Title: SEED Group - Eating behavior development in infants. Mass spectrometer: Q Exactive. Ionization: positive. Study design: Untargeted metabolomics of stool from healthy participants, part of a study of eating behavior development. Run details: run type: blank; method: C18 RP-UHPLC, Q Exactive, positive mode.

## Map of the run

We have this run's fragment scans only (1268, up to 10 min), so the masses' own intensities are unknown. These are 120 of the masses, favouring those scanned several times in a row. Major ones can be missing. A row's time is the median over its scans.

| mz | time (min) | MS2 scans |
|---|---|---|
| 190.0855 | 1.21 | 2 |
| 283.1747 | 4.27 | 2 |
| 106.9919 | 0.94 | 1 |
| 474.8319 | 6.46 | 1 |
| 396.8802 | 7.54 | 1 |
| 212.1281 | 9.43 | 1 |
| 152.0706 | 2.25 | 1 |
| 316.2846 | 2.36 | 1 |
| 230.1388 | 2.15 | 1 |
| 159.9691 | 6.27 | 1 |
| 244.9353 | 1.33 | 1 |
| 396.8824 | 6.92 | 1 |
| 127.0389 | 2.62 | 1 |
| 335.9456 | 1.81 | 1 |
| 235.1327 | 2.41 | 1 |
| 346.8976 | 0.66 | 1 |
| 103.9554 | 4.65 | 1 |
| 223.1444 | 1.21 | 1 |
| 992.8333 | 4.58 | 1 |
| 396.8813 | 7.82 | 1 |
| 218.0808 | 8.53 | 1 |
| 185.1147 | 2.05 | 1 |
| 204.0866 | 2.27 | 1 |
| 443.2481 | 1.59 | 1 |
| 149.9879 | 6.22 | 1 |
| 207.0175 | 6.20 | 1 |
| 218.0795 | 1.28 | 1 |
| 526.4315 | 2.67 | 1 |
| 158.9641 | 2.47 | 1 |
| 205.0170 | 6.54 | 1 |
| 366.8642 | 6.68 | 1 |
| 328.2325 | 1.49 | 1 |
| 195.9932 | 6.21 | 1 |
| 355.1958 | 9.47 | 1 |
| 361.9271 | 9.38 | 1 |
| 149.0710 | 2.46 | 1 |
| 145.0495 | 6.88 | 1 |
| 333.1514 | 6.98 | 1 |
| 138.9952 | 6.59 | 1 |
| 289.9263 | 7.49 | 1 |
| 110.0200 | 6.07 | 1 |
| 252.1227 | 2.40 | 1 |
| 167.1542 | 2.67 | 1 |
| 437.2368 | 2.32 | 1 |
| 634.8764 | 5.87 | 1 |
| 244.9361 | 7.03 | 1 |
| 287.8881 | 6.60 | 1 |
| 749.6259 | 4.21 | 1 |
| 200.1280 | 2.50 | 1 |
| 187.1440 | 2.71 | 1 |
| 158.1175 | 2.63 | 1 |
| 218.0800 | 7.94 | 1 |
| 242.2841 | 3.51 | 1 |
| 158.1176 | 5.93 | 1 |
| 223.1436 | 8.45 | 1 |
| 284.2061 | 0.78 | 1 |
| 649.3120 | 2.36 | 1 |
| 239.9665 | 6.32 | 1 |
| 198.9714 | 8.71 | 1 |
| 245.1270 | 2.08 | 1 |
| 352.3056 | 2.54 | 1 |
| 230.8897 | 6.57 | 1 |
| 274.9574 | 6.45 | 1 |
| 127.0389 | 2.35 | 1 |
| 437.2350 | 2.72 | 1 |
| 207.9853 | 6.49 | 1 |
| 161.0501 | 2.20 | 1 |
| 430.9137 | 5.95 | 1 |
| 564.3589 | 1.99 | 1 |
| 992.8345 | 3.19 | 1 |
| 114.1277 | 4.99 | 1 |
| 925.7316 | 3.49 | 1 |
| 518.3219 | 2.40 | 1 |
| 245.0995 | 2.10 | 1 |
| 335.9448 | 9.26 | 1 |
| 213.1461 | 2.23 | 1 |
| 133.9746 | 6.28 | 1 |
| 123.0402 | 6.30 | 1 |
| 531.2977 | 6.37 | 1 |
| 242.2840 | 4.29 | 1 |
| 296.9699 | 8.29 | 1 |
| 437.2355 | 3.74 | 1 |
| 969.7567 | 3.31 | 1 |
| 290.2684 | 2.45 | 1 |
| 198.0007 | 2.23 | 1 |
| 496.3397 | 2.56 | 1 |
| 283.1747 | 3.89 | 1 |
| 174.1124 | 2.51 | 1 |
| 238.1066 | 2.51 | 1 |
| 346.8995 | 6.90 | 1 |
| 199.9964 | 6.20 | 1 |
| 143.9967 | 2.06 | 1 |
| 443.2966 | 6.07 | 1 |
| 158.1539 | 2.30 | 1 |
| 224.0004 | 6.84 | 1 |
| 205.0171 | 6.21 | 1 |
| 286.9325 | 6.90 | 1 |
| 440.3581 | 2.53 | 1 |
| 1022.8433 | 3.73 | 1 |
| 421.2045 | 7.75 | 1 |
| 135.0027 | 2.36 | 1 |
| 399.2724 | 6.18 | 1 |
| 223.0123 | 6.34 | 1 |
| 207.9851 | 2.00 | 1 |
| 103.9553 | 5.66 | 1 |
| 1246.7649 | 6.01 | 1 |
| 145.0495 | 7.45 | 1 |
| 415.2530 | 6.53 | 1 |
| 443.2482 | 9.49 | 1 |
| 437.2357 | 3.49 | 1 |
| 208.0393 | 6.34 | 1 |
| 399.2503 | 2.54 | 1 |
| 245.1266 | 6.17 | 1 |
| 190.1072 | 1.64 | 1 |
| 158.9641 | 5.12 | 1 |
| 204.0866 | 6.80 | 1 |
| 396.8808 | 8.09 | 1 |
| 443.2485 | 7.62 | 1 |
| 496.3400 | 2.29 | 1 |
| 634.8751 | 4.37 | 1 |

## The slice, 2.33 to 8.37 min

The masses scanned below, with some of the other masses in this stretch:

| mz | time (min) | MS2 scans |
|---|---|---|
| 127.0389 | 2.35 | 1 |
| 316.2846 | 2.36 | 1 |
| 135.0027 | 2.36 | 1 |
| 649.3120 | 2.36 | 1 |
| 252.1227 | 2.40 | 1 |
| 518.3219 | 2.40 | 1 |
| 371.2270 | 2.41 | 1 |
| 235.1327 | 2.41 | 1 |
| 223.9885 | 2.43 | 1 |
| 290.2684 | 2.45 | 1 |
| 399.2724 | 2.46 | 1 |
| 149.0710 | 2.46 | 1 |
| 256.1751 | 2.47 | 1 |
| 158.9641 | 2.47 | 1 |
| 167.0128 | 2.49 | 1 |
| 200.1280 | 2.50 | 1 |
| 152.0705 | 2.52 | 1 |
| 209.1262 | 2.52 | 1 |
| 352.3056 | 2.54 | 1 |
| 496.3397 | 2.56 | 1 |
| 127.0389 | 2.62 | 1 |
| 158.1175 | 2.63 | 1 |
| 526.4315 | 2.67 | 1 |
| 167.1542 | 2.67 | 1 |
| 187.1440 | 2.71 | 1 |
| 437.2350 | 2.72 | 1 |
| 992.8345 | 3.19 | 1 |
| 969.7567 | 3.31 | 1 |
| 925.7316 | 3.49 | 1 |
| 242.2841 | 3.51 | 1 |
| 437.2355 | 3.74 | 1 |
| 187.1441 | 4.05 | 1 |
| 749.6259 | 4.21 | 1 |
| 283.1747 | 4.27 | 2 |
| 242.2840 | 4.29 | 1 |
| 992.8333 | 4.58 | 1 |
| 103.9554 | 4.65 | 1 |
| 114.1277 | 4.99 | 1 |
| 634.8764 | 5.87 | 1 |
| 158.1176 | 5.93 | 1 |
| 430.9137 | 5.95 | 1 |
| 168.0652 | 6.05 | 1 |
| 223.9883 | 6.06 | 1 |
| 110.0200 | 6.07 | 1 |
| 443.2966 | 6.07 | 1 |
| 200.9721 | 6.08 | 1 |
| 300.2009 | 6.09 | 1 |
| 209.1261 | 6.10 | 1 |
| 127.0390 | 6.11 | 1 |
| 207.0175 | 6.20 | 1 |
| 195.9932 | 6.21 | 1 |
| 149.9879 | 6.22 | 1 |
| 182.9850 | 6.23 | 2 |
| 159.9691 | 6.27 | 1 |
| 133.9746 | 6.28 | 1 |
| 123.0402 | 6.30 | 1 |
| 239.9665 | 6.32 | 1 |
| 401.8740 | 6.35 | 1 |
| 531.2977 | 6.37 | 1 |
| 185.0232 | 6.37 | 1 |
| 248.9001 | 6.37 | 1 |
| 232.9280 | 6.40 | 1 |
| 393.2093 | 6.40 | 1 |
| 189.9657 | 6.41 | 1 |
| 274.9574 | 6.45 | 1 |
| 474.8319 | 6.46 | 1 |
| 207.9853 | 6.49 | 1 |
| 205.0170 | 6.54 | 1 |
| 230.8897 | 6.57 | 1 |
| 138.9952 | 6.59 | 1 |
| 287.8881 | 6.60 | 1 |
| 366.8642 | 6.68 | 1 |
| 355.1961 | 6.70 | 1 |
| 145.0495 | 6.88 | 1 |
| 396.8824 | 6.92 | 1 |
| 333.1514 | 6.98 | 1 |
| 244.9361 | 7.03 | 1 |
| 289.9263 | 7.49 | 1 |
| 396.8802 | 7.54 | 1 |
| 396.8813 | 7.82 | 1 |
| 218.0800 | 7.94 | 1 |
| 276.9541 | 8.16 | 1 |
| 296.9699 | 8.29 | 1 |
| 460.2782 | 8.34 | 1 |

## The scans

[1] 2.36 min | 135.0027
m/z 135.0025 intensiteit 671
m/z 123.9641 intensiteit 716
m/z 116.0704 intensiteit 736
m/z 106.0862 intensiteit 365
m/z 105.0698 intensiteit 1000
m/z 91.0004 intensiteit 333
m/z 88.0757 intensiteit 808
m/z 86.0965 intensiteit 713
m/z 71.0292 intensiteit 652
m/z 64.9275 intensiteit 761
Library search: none. No confident formula.

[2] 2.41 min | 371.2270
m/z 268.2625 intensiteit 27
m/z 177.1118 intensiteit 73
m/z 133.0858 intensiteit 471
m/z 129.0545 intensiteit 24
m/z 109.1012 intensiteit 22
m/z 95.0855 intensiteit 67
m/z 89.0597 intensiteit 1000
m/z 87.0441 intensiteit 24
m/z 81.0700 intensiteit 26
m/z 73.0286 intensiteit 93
Likely Octaethylene glycol, OCCOCCOCCOCCOCCOCCOCCOCCO (C16H34O9, [M+H]+). Estimated probability 0.90. Likely class: Organooxygen compounds.
Structure candidates for C16H34O9 [M+H]+, most likely first: 0.90 Octaethylene glycol, OCCOCCOCCOCCOCCOCCOCCOCCO; 0.10 not listed
Fragment ions: m/z 73.0286 C3H5O2+; m/z 89.0597 C4H9O2+; m/z 95.0855 C7H11+; m/z 133.0858 C6H13O3+; m/z 177.1118 C8H17O4+ loss of C8H18O5

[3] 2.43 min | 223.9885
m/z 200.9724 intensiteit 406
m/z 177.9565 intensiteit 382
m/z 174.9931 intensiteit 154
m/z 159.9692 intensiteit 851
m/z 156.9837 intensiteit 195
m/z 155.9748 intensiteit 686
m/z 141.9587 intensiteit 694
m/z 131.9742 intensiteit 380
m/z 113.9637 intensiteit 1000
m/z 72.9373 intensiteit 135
Reads as inorganic or metal-containing ion. Estimated probability 0.80.

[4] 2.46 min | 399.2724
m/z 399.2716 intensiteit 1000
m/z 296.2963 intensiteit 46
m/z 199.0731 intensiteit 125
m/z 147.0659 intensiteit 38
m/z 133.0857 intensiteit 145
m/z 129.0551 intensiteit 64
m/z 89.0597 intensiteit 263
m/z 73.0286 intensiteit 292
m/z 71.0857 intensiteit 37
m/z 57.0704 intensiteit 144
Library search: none. No confident formula. Fragments with one fitting formula: 133.0857 C6H13O3+, 129.0551 C6H9O3+, 89.0597 C4H9O2+, 73.0286 C3H5O2+, 71.0857 C5H11+, 57.0704 C4H9+.

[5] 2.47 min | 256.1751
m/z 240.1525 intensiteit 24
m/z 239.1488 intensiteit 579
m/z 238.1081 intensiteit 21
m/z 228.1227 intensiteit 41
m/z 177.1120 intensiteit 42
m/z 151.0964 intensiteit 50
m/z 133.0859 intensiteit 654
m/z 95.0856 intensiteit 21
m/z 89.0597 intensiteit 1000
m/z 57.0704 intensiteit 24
[M+NH4]+ of C10H22O6; probably pentaethylene glycol, OCCOCCOCCOCCOCCO or a near isomer. Estimated probability 0.75. Likely class: Organooxygen compounds.
Structure candidates for C10H22O6 [M+NH4]+, most likely first: 0.46 pentaethylene glycol, OCCOCCOCCOCCOCCO; 0.54 not listed
Fragment ions: m/z 89.0597 C4H9O2+; m/z 133.0859 C6H13O3+; m/z 151.0964 C6H15O4+ loss of C4H11NO2; m/z 177.1120 C8H17O4+; m/z 239.1488 C10H23O6+ loss of NH3

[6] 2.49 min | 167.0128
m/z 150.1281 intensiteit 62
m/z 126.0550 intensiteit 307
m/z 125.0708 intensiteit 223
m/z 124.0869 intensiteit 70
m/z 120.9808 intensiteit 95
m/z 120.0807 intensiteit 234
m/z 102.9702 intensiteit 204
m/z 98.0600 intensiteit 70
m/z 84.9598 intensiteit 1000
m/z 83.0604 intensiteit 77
Likely calcium adduct ion: CaC5H7N2O2+. Estimated probability 0.65.

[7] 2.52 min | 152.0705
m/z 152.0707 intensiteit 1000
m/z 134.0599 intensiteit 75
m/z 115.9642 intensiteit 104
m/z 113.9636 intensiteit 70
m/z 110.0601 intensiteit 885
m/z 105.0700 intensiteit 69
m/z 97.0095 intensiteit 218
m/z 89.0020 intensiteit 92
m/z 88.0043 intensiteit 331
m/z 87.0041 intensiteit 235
Likely formula C8H9NO2 ([M+H]+, ion C8H10NO2+). Estimated probability 0.71.
Fragment ions: m/z 110.0601 C6H8NO+ loss of C2H2O; m/z 134.0599 C8H8NO+ loss of H2O; m/z 152.0707 C8H10NO2+ precursor

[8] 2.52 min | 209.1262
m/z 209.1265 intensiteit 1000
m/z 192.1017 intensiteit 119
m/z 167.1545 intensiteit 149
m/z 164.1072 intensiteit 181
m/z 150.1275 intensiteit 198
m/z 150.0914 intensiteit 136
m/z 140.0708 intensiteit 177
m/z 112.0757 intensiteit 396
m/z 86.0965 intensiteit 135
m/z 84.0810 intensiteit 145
Likely formula C9H18N2O2 ([M+Na]+, ion C9H18N2NaO2+). Another ion of the same compound would help confirm this. Estimated probability 0.84.
Fragment ions: m/z 84.0810 C5H10N+ loss of C4H8NNaO2; m/z 86.0965 C5H12N+ loss of C4H6NNaO2; m/z 112.0757 C6H10NO+ loss of C3H8NNaO; m/z 140.0708 C7H10NO2+; m/z 150.0914 C9H12NO+; m/z 209.1265 C9H18N2NaO2+ precursor

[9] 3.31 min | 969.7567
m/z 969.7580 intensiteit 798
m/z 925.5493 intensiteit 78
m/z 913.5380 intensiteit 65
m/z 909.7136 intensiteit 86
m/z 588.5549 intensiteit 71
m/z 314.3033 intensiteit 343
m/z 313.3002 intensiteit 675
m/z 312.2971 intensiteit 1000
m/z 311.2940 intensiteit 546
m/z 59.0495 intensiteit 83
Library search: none. No confident formula. Fragments with one fitting formula: 59.0495 C3H7O+.

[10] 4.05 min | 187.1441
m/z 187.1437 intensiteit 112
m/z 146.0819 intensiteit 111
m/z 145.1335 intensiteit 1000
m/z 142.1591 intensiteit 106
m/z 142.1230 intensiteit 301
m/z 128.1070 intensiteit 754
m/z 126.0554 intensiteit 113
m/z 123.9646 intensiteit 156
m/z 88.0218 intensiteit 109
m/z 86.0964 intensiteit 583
Likely formula C9H18N2O2 ([M+H]+, ion C9H19N2O2+). Estimated probability 0.89. Likely class: Carboxylic acids and derivatives.
Structure candidates for C9H18N2O2 [M+H]+, most likely first: 0.23 N-(5-acetamidopentyl)acetamide, CC(=O)NCCCCCNC(C)=O; 0.77 not listed
Fragment ions: m/z 86.0964 C5H12N+ loss of C4H7NO2; m/z 128.1070 C7H14NO+ loss of C2H5NO; m/z 142.1230 C8H16NO+ loss of CH3NO; m/z 145.1335 C7H17N2O+ loss of C2H2O; m/z 187.1437 C9H19N2O2+ precursor

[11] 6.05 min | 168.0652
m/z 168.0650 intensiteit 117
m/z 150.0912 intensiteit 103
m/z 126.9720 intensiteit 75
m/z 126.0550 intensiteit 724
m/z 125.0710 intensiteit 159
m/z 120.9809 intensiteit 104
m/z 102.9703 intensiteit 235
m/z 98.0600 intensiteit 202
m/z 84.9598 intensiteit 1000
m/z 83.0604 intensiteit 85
The ion is C8H10NO3+. Some main peaks are unassigned, so the spectrum may be mixed.

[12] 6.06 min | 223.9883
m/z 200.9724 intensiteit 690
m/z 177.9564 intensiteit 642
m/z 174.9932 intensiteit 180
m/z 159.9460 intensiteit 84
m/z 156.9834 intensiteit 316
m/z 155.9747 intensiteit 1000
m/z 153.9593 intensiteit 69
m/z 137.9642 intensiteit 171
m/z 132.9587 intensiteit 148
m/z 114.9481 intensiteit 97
Reads as inorganic or metal-containing ion. Estimated probability 0.80.

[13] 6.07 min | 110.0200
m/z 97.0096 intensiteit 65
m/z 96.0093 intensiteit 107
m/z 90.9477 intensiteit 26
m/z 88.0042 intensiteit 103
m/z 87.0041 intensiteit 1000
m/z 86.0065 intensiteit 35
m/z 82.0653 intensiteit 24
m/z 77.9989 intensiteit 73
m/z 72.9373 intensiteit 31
Reads as inorganic or metal-containing ion. A better scan would help confirm this. Estimated probability 0.89.

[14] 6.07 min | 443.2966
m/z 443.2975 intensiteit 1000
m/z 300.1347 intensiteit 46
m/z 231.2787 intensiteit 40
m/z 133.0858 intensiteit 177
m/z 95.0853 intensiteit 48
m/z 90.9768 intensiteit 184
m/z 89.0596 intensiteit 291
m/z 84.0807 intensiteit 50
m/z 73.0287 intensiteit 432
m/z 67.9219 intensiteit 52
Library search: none. No confident formula. Fragments with one fitting formula: 133.0858 C6H13O3+, 95.0853 C7H11+, 89.0596 C4H9O2+, 84.0807 C5H10N+, 73.0287 C3H5O2+.

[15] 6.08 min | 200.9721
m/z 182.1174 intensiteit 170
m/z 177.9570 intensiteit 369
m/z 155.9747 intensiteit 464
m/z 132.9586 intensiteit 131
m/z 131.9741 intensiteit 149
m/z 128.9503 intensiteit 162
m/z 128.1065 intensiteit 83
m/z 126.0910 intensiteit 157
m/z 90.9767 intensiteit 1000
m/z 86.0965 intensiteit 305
Reads as inorganic or metal-containing ion. A better scan would help confirm this. Estimated probability 0.78.

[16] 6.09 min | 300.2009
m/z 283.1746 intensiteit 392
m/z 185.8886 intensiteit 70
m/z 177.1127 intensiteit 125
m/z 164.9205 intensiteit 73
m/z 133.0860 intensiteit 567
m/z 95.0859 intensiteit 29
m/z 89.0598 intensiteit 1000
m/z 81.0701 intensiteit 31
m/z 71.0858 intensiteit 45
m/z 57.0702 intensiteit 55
[M+NH4]+ of C12H26O7; probably Hexaethylene glycol, OCCOCCOCCOCCOCCOCCO or a near isomer. Estimated probability 0.84. Likely class: Organooxygen compounds.
Structure candidates for C12H26O7 [M+NH4]+, most likely first: 0.46 Hexaethylene glycol, OCCOCCOCCOCCOCCOCCO; 0.54 not listed
Fragment ions: m/z 57.0702 C4H9+; m/z 71.0858 C5H11+; m/z 89.0598 C4H9O2+; m/z 133.0860 C6H13O3+; m/z 283.1746 C12H27O7+ loss of NH3

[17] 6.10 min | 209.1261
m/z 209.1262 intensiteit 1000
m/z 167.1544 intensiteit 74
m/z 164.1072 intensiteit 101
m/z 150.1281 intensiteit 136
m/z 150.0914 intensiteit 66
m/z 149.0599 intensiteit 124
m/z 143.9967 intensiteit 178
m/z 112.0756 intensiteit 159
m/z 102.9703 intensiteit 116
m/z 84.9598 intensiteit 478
The ion is C9H18N2NaO2+. Another ion of the same compound would help confirm this.

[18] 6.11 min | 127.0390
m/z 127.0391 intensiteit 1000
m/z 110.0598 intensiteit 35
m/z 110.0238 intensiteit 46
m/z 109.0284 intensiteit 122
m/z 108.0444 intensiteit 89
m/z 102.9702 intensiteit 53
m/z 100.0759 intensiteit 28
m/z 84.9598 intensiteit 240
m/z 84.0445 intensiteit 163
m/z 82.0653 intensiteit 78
The ion is C6H7O3+.

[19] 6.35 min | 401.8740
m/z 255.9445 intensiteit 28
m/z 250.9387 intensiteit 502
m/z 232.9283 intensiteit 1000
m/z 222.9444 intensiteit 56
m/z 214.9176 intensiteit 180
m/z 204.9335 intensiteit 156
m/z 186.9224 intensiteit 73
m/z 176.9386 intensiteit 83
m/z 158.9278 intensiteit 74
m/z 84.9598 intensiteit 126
Reads as inorganic or metal-containing ion. Estimated probability 0.80.

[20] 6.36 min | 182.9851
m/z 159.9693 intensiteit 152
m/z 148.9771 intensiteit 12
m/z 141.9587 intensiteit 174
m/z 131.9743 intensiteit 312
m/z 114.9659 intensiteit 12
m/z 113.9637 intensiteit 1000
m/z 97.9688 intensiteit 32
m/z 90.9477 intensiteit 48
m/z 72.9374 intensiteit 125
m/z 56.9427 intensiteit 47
Reads as inorganic or metal-containing ion. Estimated probability 0.80.

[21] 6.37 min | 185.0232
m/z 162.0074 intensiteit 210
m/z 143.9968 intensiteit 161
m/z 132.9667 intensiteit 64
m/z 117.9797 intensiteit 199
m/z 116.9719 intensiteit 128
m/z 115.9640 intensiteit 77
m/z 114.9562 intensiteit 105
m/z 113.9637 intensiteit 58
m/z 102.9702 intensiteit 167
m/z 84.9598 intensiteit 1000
Reads as inorganic or metal-containing ion. Estimated probability 0.80.

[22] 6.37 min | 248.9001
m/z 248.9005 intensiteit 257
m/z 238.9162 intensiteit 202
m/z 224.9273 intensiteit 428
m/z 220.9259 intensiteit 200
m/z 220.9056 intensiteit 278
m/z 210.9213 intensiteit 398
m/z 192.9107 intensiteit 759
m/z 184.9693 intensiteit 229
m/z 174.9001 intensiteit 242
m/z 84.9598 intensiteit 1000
Reads as inorganic or metal-containing ion. Estimated probability 0.80.

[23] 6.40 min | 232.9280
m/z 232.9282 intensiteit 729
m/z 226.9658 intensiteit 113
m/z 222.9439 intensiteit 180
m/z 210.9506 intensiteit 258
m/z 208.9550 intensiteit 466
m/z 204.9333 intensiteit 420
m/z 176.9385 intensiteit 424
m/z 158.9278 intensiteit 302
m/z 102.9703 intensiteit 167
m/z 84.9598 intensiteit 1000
Reads as inorganic or metal-containing ion. Estimated probability 0.80.

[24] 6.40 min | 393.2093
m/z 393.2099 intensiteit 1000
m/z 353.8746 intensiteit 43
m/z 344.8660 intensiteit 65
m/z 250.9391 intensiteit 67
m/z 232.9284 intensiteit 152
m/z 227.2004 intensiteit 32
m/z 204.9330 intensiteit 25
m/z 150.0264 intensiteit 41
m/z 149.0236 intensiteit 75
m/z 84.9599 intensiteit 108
The ion is C16H34NaO9+. Another ion of the same compound would help confirm this.

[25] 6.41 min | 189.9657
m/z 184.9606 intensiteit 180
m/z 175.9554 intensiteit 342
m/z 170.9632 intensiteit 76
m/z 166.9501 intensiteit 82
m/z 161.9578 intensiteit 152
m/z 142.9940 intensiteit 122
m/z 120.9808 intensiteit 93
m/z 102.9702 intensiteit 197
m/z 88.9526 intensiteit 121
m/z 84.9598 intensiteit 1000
Reads as inorganic or metal-containing ion. Estimated probability 0.80.

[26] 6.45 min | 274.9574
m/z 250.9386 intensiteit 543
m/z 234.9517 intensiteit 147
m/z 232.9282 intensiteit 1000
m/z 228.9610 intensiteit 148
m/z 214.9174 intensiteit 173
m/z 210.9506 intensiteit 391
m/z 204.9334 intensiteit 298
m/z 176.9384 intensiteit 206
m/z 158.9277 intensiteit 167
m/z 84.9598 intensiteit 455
Reads as inorganic or metal-containing ion. Estimated probability 0.80.

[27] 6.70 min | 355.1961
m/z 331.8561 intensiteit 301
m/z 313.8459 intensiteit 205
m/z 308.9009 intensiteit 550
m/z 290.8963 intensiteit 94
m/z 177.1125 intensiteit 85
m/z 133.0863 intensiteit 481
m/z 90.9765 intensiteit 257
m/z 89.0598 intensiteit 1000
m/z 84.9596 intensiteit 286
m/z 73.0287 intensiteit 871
Likely formula C15H30O9 ([M+H]+, ion C15H31O9+). Estimated probability 0.71.
Structure candidates for C15H30O9 [M+H]+, most likely first: 0.22 O=C(O)CCOCCOCCOCCOCCOCCOCCO; 0.12 O=COCCOCCOCCOCCOCCOCCOCCO (in silico); 0.66 not listed
Fragment ions: m/z 73.0287 C3H5O2+; m/z 89.0598 C4H9O2+; m/z 133.0863 C6H13O3+; m/z 177.1125 C8H17O4+ loss of C7H14O5

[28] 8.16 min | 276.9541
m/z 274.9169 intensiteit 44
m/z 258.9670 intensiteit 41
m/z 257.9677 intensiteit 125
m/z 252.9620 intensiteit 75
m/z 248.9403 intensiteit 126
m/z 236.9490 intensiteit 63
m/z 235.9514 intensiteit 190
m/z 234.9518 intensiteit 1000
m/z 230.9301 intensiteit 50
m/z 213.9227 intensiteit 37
Reads as inorganic or metal-containing ion. Estimated probability 0.80.

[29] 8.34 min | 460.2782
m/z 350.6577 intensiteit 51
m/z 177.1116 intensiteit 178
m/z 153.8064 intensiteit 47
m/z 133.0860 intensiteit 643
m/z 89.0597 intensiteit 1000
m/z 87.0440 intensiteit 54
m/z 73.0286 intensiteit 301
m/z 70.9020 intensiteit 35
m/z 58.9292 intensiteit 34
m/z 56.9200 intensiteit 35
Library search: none. Formula candidates: C23H39N3NaO5+ 0.17. Fragments with one fitting formula: 133.0860 C6H13O3+, 89.0597 C4H9O2+, 87.0440 C4H7O2+, 73.0286 C3H5O2+.

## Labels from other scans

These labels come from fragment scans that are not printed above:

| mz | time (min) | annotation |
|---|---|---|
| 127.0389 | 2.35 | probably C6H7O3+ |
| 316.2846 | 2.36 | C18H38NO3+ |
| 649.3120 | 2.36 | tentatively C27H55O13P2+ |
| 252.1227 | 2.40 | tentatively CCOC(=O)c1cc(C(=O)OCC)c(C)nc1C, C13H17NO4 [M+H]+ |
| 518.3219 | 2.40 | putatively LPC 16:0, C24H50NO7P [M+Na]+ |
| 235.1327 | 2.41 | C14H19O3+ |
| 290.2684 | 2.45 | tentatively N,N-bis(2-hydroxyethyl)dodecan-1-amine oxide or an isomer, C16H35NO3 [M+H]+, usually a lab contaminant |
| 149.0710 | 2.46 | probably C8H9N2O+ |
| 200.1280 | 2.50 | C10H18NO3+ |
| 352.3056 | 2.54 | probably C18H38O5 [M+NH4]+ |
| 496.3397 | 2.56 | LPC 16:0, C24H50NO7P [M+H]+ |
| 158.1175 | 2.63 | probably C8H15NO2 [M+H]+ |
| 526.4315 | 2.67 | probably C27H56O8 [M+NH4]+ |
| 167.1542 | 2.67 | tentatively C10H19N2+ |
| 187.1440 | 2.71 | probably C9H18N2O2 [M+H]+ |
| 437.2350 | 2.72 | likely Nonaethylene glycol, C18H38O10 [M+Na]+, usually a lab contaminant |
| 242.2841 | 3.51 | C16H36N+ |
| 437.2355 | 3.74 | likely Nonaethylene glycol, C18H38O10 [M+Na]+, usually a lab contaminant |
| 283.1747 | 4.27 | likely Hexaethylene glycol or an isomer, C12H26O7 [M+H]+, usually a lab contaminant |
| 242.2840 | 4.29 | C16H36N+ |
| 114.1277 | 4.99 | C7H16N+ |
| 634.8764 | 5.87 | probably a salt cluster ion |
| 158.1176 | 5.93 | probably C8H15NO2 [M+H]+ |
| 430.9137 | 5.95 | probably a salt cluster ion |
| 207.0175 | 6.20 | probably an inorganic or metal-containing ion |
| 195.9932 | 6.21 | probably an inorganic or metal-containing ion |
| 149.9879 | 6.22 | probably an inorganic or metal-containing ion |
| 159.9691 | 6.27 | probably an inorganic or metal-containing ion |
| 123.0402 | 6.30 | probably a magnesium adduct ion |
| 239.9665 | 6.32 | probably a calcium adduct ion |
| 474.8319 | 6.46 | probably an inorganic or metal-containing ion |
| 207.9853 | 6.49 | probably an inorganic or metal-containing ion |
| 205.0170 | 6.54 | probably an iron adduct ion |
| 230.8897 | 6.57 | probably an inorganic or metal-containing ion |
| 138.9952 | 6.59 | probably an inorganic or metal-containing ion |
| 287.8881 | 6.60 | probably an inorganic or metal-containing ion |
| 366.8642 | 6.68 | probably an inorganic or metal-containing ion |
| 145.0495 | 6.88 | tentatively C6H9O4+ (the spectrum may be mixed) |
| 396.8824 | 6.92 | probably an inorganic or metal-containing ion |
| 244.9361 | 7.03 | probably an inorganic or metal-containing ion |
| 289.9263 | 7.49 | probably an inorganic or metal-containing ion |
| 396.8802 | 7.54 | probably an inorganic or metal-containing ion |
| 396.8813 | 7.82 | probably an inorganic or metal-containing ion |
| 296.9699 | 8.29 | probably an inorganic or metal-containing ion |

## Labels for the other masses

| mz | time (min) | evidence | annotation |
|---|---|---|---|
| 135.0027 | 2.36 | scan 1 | unassigned |
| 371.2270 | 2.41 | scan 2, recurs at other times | likely Octaethylene glycol, C16H34O9 [M+H]+, usually a lab contaminant (perhaps background, or a peak's tail) |
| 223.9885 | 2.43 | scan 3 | probably an inorganic or metal-containing ion |
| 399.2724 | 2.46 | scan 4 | unassigned |
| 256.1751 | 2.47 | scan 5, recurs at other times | likely pentaethylene glycol or an isomer, C10H22O6 [M+NH4]+, usually a lab contaminant (perhaps background, or a peak's tail) |
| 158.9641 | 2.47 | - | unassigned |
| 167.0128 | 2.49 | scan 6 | probably a calcium adduct ion |
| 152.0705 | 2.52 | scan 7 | probably C8H9NO2 [M+H]+ |
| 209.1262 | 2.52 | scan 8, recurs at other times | probably C9H18N2O2 [M+Na]+ (perhaps background, or a peak's tail) |
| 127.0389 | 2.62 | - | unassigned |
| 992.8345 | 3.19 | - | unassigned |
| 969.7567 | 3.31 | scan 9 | unassigned |
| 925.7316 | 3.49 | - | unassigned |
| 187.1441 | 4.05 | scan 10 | probably C9H18N2O2 [M+H]+ |
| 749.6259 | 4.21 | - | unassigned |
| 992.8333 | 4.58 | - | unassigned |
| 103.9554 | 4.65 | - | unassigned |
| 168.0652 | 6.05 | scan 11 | probably C8H10NO3+ (the spectrum may be mixed) |
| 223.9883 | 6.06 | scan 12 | probably an inorganic or metal-containing ion |
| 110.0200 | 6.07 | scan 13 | probably an inorganic or metal-containing ion |
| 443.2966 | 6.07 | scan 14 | unassigned |
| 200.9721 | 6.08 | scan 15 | probably an inorganic or metal-containing ion |
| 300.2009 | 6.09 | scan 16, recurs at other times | likely Hexaethylene glycol or an isomer, C12H26O7 [M+NH4]+, usually a lab contaminant (perhaps background, or a peak's tail) |
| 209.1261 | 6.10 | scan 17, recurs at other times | probably C9H18N2NaO2+ (perhaps background, or a peak's tail) |
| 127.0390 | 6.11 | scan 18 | probably C6H7O3+ |
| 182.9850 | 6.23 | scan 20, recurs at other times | probably an inorganic or metal-containing ion (perhaps background, or a peak's tail) |
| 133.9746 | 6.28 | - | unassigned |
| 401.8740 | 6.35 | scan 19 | probably an inorganic or metal-containing ion |
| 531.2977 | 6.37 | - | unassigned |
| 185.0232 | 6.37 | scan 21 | probably an inorganic or metal-containing ion |
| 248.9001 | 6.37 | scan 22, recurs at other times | probably an inorganic or metal-containing ion (perhaps background, or a peak's tail) |
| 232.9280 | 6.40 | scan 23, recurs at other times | probably an inorganic or metal-containing ion (perhaps background, or a peak's tail) |
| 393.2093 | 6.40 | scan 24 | probably C16H34NaO9+ |
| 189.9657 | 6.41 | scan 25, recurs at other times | probably an inorganic or metal-containing ion (perhaps background, or a peak's tail) |
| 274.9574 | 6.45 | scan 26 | probably an inorganic or metal-containing ion |
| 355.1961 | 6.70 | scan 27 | probably C15H30O9 [M+H]+ |
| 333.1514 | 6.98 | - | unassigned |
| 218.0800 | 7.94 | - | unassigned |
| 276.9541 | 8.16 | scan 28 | probably an inorganic or metal-containing ion |
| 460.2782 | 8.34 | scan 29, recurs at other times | unassigned (perhaps background, or a peak's tail) |